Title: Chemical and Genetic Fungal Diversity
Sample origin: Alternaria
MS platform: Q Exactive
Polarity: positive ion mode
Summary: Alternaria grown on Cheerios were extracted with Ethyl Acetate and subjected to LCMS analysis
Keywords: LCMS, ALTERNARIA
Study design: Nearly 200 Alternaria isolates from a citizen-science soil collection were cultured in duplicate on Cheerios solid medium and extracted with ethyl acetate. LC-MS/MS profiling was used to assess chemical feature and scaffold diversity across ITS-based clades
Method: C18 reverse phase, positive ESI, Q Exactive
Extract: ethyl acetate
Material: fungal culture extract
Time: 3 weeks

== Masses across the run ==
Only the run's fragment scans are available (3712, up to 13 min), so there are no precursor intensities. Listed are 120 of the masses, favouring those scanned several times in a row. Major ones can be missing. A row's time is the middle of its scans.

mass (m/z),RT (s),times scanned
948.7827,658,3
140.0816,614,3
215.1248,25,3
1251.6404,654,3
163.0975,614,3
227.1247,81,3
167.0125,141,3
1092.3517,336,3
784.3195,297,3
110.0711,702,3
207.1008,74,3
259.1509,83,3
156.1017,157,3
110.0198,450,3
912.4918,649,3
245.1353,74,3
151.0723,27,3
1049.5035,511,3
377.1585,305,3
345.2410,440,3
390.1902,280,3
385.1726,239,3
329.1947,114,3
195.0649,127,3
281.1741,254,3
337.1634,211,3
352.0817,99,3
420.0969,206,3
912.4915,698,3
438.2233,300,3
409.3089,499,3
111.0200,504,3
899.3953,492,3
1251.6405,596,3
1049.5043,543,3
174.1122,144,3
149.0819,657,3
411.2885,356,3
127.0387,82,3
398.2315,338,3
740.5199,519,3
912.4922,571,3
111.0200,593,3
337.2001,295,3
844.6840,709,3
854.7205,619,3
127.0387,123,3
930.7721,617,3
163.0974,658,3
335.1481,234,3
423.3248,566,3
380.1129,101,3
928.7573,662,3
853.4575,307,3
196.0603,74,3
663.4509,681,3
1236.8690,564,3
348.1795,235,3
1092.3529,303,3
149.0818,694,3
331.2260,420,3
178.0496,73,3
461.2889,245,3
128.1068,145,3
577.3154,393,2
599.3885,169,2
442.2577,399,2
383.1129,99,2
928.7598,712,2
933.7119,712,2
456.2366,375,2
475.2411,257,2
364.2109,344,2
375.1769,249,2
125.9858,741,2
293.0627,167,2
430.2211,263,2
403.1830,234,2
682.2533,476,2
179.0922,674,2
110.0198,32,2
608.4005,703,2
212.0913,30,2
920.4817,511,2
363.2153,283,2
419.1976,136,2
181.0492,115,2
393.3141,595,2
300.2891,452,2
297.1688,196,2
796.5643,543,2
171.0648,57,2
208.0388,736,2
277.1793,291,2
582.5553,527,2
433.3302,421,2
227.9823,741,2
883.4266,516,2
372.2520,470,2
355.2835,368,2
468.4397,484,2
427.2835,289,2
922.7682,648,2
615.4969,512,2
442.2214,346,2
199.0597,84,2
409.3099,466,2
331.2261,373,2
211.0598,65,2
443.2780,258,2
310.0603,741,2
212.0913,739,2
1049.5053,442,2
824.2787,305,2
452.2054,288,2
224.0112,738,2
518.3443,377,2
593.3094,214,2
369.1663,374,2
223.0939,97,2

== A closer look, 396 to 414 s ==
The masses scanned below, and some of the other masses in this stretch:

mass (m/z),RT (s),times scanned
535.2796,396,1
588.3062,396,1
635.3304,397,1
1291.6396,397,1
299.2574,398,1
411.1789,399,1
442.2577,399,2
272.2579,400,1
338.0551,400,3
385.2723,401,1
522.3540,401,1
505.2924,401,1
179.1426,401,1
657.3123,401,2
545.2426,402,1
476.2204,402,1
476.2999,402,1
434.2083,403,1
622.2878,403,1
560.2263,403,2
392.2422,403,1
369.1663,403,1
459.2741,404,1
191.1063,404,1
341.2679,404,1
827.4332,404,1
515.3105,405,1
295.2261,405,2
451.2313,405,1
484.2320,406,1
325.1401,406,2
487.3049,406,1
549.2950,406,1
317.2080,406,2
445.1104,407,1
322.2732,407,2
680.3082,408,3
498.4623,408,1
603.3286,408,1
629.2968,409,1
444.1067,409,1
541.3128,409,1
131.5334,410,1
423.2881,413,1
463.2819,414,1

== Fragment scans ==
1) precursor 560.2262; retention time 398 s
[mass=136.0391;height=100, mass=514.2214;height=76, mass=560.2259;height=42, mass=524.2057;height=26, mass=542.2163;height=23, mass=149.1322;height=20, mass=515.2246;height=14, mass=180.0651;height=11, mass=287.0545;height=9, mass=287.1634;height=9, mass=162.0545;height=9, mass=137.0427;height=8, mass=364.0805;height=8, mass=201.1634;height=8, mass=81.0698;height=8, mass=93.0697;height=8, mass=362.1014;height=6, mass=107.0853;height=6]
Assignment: C32H34NO8+; most likely C32H33NO8 as [M+H]+. No structure assigned. (p = 0.94).
Peak formulas, by exact mass: 81.0698 C6H9+; 93.0697 C7H9+; 107.0853 C8H11+; 136.0391 C7H6NO2+; 149.1322 C11H17+; 162.0545 C9H8NO2+; 180.0651 C9H10NO3+; 201.1634 C15H21+; 287.0545 C15H11O6+; 287.1634 C18H23O3+; 362.1014 C21H16NO5+; 364.0805 C20H14NO6+; 514.2214 C31H32NO6+ (CH2O2 lost); 524.2057 C32H30NO6+ (2 H2O lost); 542.2163 C32H32NO7+ (H2O lost); 560.2259 C32H34NO8+ precursor

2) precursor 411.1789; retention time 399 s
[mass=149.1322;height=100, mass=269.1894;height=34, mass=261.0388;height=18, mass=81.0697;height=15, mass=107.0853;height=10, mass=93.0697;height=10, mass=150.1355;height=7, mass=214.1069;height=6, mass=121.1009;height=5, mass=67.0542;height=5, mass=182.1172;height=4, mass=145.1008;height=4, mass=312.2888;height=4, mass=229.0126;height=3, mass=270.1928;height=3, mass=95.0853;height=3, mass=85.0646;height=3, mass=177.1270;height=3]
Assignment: Tentative composition C24H27O6+. This scan alone may not settle the call. (p = 0.83).
Peak formulas, by exact mass: 67.0542 C5H7+; 81.0697 C6H9+; 93.0697 C7H9+; 107.0853 C8H11+; 121.1009 C9H13+; 149.1322 C11H17+; 261.0388 C13H9O6+

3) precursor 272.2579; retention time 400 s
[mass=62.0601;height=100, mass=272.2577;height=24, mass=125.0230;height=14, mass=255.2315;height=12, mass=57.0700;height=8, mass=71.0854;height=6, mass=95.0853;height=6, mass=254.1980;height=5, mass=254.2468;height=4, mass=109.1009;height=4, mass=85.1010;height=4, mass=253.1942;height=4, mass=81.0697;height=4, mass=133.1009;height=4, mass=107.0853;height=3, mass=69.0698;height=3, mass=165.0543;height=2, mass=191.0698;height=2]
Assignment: NAE 14:0, C16H33NO2, [M+H]+; N-acylethanolamine by its class-specific fragments.
Peak formulas, by exact mass: 57.0700 C4H9+; 62.0601 C2H8NO+; 71.0854 C5H11+; 85.1010 C6H13+; 95.0853 C7H11+; 109.1009 C8H13+; 254.2468 C16H32NO+ (H2O lost); 255.2315 C16H31O2+ (NH3 lost); 272.2577 C16H34NO2+ precursor

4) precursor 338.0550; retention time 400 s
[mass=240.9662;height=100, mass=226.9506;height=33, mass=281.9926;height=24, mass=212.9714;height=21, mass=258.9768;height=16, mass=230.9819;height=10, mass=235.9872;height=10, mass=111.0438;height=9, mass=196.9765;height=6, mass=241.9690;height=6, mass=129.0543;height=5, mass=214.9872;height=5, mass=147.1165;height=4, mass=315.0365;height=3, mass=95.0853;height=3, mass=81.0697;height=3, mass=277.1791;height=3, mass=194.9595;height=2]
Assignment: Likely inorganic or metal-containing ion. (p = 0.80)

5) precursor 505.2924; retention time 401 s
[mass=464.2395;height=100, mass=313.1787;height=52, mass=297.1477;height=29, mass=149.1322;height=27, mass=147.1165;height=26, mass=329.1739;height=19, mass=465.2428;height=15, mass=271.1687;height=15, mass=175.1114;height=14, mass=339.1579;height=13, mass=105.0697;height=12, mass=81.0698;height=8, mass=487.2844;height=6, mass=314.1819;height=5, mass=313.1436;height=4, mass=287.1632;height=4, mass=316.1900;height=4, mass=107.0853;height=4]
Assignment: Tentative composition C25H46O8P+. Another ion of the same compound would help confirm this.

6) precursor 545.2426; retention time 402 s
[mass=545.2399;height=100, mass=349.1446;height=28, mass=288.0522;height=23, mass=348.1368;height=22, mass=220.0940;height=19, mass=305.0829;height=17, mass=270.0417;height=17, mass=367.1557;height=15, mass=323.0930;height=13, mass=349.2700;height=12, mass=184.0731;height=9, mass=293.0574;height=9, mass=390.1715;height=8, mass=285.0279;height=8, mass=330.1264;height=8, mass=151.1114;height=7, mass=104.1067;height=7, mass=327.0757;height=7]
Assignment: By mass alone: 151.1114 C10H15O+, 104.1067 C5H14NO+. Commonly read as 104.1067 (choline), though other structures fit.

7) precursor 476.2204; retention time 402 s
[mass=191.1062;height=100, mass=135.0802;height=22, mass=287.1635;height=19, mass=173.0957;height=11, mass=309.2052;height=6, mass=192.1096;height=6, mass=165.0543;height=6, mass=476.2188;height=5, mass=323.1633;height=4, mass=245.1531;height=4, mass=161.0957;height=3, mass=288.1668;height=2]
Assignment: Tentative formulas, best first: C24H34N3O5S+, score 0.54. The first would be C24H33N3O5S as [M+H]+. Under C24H34N3O5S+: assigned product ions: 309.2052 C18H29O4+, 287.1635 C18H23O3+, 191.1062 C12H15O2+, 173.0957 C12H13O+, 165.0543 C9H9O3+, 135.0802 C9H11O+.

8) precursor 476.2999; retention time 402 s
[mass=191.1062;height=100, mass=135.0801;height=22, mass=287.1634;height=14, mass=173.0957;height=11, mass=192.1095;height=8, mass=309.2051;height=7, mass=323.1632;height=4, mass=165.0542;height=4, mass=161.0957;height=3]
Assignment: [M+NH4]+ of C27H38O6, probably CCCCOCCOCC(O)COc1ccc(C(C)(C)c2ccc(OCC3CO3)cc2)cc1. (p = 0.78). Likely class: Benzene and substituted derivatives.
Peak formulas, by exact mass: 135.0801 C9H11O+; 165.0542 C9H9O3+; 173.0957 C12H13O+; 191.1062 C12H15O2+ (piece *C(C)(C)c1ccc(OCC2CO2)cc1); 287.1634 C18H23O3+; 309.2051 C18H29O4+ (piece *C(C)(C)c1ccc(OCC(O)COCCOCCCC)cc1)
Candidates for C27H38O6 [M+NH4]+, with the chance of each: CCCCOCCOCC(O)COc1ccc(C(C)(C)c2ccc(OCC3CO3)cc2)cc1 78%; not listed 22%

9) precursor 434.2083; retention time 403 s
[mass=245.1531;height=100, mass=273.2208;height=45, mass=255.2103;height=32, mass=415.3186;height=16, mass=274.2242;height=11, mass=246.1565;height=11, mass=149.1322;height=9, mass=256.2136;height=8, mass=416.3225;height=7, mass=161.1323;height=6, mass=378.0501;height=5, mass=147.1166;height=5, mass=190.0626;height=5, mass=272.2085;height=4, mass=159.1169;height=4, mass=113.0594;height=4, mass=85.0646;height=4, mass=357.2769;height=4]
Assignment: By mass alone: 161.1323 C12H17+, 149.1322 C11H17+.

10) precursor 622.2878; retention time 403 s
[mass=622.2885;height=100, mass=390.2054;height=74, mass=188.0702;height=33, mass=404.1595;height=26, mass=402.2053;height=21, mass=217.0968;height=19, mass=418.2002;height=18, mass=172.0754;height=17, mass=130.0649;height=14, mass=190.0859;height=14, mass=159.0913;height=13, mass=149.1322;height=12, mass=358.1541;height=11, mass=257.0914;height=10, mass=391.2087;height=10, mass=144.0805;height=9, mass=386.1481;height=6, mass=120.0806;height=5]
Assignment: By mass alone: 159.0913 C10H11N2+, 149.1322 C11H17+, 144.0805 C10H10N+, 130.0649 C9H8N+, 120.0806 C8H10N+. Commonly read as 159.0913 (tryptophan immonium), 130.0649 (indole methylene), though other structures fit.

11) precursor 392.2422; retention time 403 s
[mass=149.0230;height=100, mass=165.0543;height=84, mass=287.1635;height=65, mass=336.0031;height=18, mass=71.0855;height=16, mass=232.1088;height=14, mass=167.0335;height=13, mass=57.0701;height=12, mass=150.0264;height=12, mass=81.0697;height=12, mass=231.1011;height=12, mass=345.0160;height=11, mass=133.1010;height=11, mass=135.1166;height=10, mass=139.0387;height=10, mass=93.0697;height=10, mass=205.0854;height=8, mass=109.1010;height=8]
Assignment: C22H34NO5+; most likely C22H30O5 as [M+NH4]+. No structure assigned. (p = 0.94).
Peak formulas, by exact mass: 57.0701 C4H9+; 71.0855 C5H11+; 81.0697 C6H9+; 93.0697 C7H9+; 109.1010 C8H13+; 133.1010 C10H13+; 135.1166 C10H15+; 139.0387 C7H7O3+; 149.0230 C8H5O3+; 165.0543 C9H9O3+; 167.0335 C8H7O4+; 205.0854 C12H13O3+; 231.1011 C14H15O3+; 232.1088 C14H16O3+•; 287.1635 C18H23O3+

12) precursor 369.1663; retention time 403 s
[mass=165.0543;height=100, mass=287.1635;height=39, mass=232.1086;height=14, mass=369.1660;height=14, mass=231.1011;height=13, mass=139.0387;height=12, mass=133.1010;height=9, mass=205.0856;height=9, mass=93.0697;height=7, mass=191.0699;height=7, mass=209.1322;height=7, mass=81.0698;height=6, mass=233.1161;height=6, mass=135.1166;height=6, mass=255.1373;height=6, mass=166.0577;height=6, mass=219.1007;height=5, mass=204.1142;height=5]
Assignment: C20H26NaO5+; most likely C20H26O5 as [M+Na]+. No structure assigned. (p = 0.78).
Peak formulas, by exact mass: 81.0698 C6H9+; 93.0697 C7H9+; 133.1010 C10H13+; 135.1166 C10H15+; 139.0387 C7H7O3+; 165.0543 C9H9O3+; 191.0699 C11H11O3+; 205.0856 C12H13O3+; 209.1322 C16H17+; 219.1007 C13H15O3+; 231.1011 C14H15O3+; 232.1086 C14H16O3+•; 233.1161 C14H17O3+; 255.1373 C17H19O2+; 287.1635 C18H23O3+ (C2H3NaO2 lost); 369.1660 C20H26NaO5+ precursor
Candidates for C20H26O5 [M+Na]+, with the chance of each: COc1cc(C2C(C)C=CC3CCCCC32)oc(=O)c1COC(C)=O (in silico) 9%; CC=CC=CCCCCC=Cc1cc(OC)c(COC(C)=O)c(=O)o1 (in silico) 3%; not listed 88%

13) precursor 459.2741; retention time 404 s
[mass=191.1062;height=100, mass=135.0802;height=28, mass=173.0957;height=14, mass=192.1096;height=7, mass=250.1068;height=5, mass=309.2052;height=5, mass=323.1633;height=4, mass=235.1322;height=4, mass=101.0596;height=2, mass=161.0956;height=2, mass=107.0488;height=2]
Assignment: Appears at about the same time as scan 8, and the two masses fit one molecule, C27H38O6, as [M+NH4]+ there and [M+H]+ here. [M+H]+ of C27H38O6, probably CCCCOCCOCC(O)COc1ccc(C(C)(C)c2ccc(OCC3CO3)cc2)cc1. (p = 0.71).
Peak formulas, by exact mass: 135.0802 C9H11O+; 173.0957 C12H13O+; 191.1062 C12H15O2+ (piece *C(C)(C)c1ccc(OCC2CO2)cc1); 235.1322 C14H19O3+; 309.2052 C18H29O4+ (piece *C(C)(C)c1ccc(OCC(O)COCCOCCCC)cc1)
Candidates for C27H38O6 [M+H]+, with the chance of each: CCCCOCCOCC(O)COc1ccc(C(C)(C)c2ccc(OCC3CO3)cc2)cc1 71%; not listed 29%

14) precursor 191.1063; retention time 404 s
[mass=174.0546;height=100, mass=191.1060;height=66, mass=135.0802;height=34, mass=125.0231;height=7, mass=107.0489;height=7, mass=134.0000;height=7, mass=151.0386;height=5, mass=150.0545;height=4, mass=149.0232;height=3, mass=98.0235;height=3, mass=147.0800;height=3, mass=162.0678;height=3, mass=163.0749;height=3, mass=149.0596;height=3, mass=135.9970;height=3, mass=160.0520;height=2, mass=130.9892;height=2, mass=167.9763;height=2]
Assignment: The ion is C12H15O2+. This scan alone may not settle the call.

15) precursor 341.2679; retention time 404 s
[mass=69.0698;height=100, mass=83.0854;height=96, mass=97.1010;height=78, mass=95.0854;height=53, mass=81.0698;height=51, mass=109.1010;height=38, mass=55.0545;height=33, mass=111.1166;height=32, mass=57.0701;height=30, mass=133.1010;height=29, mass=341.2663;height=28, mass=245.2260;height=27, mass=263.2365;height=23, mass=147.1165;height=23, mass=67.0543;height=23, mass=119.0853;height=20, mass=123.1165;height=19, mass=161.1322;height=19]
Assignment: The ion is C20H37O4+. (p = 1.00). Likely class: Fatty Acyls.
Peak formulas, by exact mass: 55.0545 C4H7+; 57.0701 C4H9+; 67.0543 C5H7+; 69.0698 C5H9+; 81.0698 C6H9+; 83.0854 C6H11+; 95.0854 C7H11+; 97.1010 C7H13+; 109.1010 C8H13+; 111.1166 C8H15+; 119.0853 C9H11+; 123.1165 C9H15+; 133.1010 C10H13+; 147.1165 C11H15+; 161.1322 C12H17+; 245.2260 C18H29+; 263.2365 C18H31O+ (C2H6O3 lost); 341.2663 C20H37O4+ precursor

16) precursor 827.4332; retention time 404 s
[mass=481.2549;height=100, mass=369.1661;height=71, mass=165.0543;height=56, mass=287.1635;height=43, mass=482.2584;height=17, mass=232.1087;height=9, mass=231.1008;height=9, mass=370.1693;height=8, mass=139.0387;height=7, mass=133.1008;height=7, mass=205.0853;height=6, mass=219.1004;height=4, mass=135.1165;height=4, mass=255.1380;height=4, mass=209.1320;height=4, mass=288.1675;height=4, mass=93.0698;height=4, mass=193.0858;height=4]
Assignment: By mass alone: 139.0387 C7H7O3+, 133.1008 C10H13+.

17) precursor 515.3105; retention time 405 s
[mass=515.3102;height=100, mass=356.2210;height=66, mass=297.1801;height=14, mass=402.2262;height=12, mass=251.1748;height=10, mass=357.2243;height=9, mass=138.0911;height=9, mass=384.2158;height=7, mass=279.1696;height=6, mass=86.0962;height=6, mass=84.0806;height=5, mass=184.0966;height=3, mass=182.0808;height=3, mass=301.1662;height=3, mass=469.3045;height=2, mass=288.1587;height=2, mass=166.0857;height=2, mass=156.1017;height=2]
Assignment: Tentative composition C29H43N2O6+. (p = 0.82). Likely class: Carboxylic acids and derivatives.
Peak formulas, by exact mass: 84.0806 C5H10N+; 86.0962 C5H12N+; 138.0911 C8H12NO+; 182.0808 C9H12NO3+; 184.0966 C9H14NO3+; 251.1748 C14H23N2O2+; 279.1696 C15H23N2O3+; 297.1801 C15H25N2O4+; 356.2210 C22H30NO3+; 384.2158 C23H30NO4+; 402.2262 C23H32NO5+; 515.3102 C29H43N2O6+ precursor

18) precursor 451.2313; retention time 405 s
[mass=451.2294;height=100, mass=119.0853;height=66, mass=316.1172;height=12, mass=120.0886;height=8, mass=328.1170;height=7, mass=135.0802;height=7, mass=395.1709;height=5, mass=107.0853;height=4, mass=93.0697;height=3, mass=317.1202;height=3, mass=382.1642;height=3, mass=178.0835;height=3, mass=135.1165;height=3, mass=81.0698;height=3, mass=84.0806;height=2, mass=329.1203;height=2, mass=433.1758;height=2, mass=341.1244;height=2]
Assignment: By mass alone: 135.0802 C9H11O+, 119.0853 C9H11+, 107.0853 C8H11+, 93.0697 C7H9+.

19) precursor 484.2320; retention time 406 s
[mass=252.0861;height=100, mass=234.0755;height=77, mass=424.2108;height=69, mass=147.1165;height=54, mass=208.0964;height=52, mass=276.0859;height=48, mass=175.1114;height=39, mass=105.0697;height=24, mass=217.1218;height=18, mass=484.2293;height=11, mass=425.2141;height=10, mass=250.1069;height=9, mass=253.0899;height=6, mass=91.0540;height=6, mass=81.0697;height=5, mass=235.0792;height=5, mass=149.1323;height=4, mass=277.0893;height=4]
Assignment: The ion is C27H34NO7+. (p = 0.94).
Peak formulas, by exact mass: 81.0697 C6H9+; 91.0540 C7H7+; 105.0697 C8H9+; 147.1165 C11H15+; 149.1323 C11H17+; 175.1114 C12H15O+; 208.0964 C11H14NO3+; 217.1218 C14H17O2+; 234.0755 C12H12NO4+; 250.1069 C13H16NO4+; 252.0861 C12H14NO5+; 276.0859 C14H14NO5+; 424.2108 C25H30NO5+ (C2H4O2 lost); 484.2293 C27H34NO7+ precursor

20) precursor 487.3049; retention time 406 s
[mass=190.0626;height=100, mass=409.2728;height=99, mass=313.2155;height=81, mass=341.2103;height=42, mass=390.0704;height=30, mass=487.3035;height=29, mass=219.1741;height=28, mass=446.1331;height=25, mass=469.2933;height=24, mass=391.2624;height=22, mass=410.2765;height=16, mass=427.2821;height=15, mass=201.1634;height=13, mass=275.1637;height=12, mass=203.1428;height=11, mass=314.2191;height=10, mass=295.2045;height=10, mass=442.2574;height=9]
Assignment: The ion is C29H43O6+. (p = 1.00).
Peak formulas, by exact mass: 190.0626 C11H10O3+•; 201.1634 C15H21+; 203.1428 C14H19O+; 219.1741 C15H23O+; 275.1637 C17H23O3+; 295.2045 C21H27O+; 313.2155 C21H29O2+; 341.2103 C22H29O3+; 391.2624 C27H35O2+; 409.2728 C27H37O3+ (C2H6O3 lost); 427.2821 C27H39O4+ (C2H4O2 lost); 469.2933 C29H41O5+ (H2O lost); 487.3035 C29H43O6+ precursor

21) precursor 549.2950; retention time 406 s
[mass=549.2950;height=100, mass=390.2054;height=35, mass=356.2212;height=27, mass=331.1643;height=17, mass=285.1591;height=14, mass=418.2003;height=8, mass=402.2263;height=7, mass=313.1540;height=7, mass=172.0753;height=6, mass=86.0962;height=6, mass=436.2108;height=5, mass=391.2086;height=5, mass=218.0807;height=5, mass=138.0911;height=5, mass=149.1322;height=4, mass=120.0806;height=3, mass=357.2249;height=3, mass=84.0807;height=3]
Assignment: Tentative formulas, best first: C32H41N2O6+, score 0.88. The first would be C32H40N2O6 as [M+H]+. Under C32H41N2O6+: assigned ions: 436.2108 C26H30NO5+, 418.2003 C26H28NO4+, 402.2263 C23H32NO5+, 390.2054 C25H28NO3+, 356.2212 C22H30NO3+, 331.1643 C18H23N2O4+, 313.1540 C18H21N2O3+, 285.1591 C17H21N2O2+, 218.0807 C12H12NO3+, 172.0753 C11H10NO+, 149.1322 C11H17+, 138.0911 C8H12NO+, 120.0806 C8H10N+, 86.0962 C5H12N+, 84.0807 C5H10N+.

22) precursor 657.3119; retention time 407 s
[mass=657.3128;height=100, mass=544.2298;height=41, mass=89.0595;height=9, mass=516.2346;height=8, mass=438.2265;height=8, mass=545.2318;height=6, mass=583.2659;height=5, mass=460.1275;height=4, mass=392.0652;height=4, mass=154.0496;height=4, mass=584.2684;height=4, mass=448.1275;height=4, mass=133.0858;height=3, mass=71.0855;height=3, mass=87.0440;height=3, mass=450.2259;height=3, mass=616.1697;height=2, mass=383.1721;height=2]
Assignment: Tentative composition C36H46N2NaO8+. (p = 0.65).
Peak formulas, by exact mass: 71.0855 C5H11+; 87.0440 C4H7O2+; 154.0496 C7H8NO3+; 383.1721 C23H24N2NaO2+; 438.2265 C26H32NO5+; 516.2346 C29H35NNaO6+; 544.2298 C30H35NNaO7+; 657.3128 C36H46N2NaO8+ precursor

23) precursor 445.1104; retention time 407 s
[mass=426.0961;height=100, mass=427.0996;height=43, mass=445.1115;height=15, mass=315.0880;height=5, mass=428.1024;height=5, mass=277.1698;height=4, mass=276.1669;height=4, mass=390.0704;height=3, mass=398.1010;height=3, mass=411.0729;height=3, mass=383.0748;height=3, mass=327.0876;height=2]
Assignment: Tentative composition C25H18NO7+. The selected precursor is its M+1 isotope peak. (p = 0.80)

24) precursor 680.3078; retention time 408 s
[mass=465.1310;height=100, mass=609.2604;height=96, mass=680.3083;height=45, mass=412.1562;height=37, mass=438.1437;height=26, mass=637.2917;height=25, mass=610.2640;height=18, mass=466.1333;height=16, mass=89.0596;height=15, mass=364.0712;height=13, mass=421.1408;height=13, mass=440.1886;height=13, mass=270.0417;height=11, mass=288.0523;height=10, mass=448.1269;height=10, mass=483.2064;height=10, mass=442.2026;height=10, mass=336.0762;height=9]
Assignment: By mass alone: 89.0596 C4H9O2+. Commonly read as 89.0596 (polyethylene glycol unit), though other structures fit.

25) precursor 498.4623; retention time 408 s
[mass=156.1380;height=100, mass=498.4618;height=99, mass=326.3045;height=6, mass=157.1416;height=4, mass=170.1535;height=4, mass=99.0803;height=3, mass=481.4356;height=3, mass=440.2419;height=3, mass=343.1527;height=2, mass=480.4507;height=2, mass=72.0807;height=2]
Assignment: C29H60N3O3+; most likely C29H59N3O3 as [M+H]+. No structure assigned. (p = 0.73).
Peak formulas, by exact mass: 156.1380 C9H18NO+; 326.3045 C20H40NO2+; 498.4618 C29H60N3O3+ precursor

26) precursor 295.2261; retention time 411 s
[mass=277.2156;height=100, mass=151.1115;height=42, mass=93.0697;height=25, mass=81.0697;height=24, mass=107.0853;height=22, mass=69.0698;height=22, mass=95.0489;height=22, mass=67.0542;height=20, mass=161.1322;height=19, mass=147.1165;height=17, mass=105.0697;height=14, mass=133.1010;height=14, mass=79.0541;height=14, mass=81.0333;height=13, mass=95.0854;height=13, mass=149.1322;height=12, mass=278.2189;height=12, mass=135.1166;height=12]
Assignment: Tentatively the lipid FA 18:3;O (C18H30O3, [M+H]+). (p = 0.56).
Peak formulas, by exact mass: 67.0542 C5H7+; 69.0698 C5H9+; 79.0541 C6H7+; 81.0333 C5H5O+; 81.0697 C6H9+; 93.0697 C7H9+; 95.0489 C6H7O+; 95.0854 C7H11+; 105.0697 C8H9+; 107.0853 C8H11+; 133.1010 C10H13+; 135.1166 C10H15+; 147.1165 C11H15+; 149.1322 C11H17+; 151.1115 C10H15O+; 161.1322 C12H17+; 277.2156 C18H29O2+ (H2O lost)

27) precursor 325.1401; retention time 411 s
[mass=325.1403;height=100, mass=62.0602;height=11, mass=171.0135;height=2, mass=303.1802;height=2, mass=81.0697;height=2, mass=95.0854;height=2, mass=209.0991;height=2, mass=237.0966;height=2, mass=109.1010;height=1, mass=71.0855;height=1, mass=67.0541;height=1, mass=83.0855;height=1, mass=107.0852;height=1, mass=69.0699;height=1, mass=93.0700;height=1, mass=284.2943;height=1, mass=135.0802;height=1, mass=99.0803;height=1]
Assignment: The ion is C18H22NaO4+. Another ion of the same compound would help confirm this.

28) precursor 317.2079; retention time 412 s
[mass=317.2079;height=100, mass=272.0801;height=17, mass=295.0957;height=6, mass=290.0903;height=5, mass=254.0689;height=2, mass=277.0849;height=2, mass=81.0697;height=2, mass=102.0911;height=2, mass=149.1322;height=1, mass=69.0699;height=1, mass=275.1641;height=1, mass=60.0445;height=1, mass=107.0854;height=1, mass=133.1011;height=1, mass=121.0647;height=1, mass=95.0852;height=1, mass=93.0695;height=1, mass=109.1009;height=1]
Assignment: Appears at about the same time as scan 26, and the two masses fit one molecule, C18H30O3, as [M+H]+ there and [M+Na]+ here. So this ion is probably C18H30NaO3+.

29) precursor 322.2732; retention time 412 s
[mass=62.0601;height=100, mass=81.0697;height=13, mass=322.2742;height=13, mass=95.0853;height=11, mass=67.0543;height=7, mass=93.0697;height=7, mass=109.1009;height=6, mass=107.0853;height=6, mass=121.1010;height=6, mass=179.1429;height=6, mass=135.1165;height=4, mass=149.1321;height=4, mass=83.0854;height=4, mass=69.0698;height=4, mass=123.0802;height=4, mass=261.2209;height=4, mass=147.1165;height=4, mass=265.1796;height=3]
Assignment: Tentatively the lipid NAE 18:3 (C20H35NO2, [M+H]+). (p = 0.97).
Peak formulas, by exact mass: 62.0601 C2H8NO+; 67.0543 C5H7+; 69.0698 C5H9+; 81.0697 C6H9+; 83.0854 C6H11+; 93.0697 C7H9+; 95.0853 C7H11+; 107.0853 C8H11+; 109.1009 C8H13+; 121.1010 C9H13+; 135.1165 C10H15+; 149.1321 C11H17+; 179.1429 C12H19O+; 322.2742 C20H36NO2+ precursor

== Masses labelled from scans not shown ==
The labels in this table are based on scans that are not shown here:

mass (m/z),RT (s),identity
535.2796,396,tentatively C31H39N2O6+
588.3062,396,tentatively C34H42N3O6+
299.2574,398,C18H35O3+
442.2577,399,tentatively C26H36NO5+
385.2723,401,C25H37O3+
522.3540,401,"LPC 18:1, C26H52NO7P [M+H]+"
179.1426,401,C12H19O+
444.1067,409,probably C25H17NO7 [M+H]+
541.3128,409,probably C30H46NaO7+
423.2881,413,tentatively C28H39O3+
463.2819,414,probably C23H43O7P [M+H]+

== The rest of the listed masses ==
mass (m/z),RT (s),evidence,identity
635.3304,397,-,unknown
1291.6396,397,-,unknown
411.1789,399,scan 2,tentatively C24H27O6+
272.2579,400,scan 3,"NAE 14:0, C16H33NO2 [M+H]+"
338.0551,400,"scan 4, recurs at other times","probably an inorganic or metal-containing ion (perhaps background, or a peak's tail)"
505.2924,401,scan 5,tentatively C25H46O8P+
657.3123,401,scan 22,tentatively C36H46N2NaO8+
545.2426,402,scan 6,unknown
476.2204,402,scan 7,unknown
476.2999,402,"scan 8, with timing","probably [M+NH4]+ of the molecule that gives 459.2741 (C27H38O6), usually a lab contaminant"
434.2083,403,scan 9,unknown
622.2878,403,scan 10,unknown
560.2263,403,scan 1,probably C32H33NO8 [M+H]+
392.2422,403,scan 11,probably C22H30O5 [M+NH4]+
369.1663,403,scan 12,probably C20H26O5 [M+Na]+
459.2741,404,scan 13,"likely CCCCOCCOCC(O)COc1ccc(C(C)(C)c2ccc(OCC3CO3)cc2)cc1, C27H38O6 [M+H]+, usually a lab contaminant"
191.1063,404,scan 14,probably C12H15O2+
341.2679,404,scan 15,C20H37O4+
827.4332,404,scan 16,unknown
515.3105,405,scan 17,tentatively C29H43N2O6+
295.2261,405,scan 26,"tentatively FA 18:3;O, C18H30O3 [M+H]+"
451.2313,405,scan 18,unknown
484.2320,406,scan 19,C27H34NO7+
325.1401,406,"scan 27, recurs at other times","probably C18H22NaO4+ (perhaps background, or a peak's tail)"
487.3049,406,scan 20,C29H43O6+
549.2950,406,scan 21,unknown
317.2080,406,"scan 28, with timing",probably [M+Na]+ of the molecule that gives 295.2261 (tentatively FA 18:3;O)
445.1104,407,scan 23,perhaps an isotope peak of C25H18NO7+
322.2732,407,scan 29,"tentatively NAE 18:3, C20H35NO2 [M+H]+"
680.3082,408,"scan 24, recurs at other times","unknown (perhaps background, or a peak's tail)"
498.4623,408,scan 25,probably C29H59N3O3 [M+H]+
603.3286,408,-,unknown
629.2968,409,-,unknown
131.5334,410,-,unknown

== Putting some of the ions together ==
- At 404 s, 2 masses probably come from one molecule, likely CCCCOCCOCC(O)COc1ccc(C(C)(C)c2ccc(OCC3CO3)cc2)cc1 (C27H38O6), usually a lab contaminant: 459.2741 [M+H]+ and 476.2999 [M+NH4]+.
- At 405 s, 2 masses probably come from one molecule, tentatively FA 18:3;O (C18H30O3): 295.2261 [M+H]+ and 317.2080 [M+Na]+.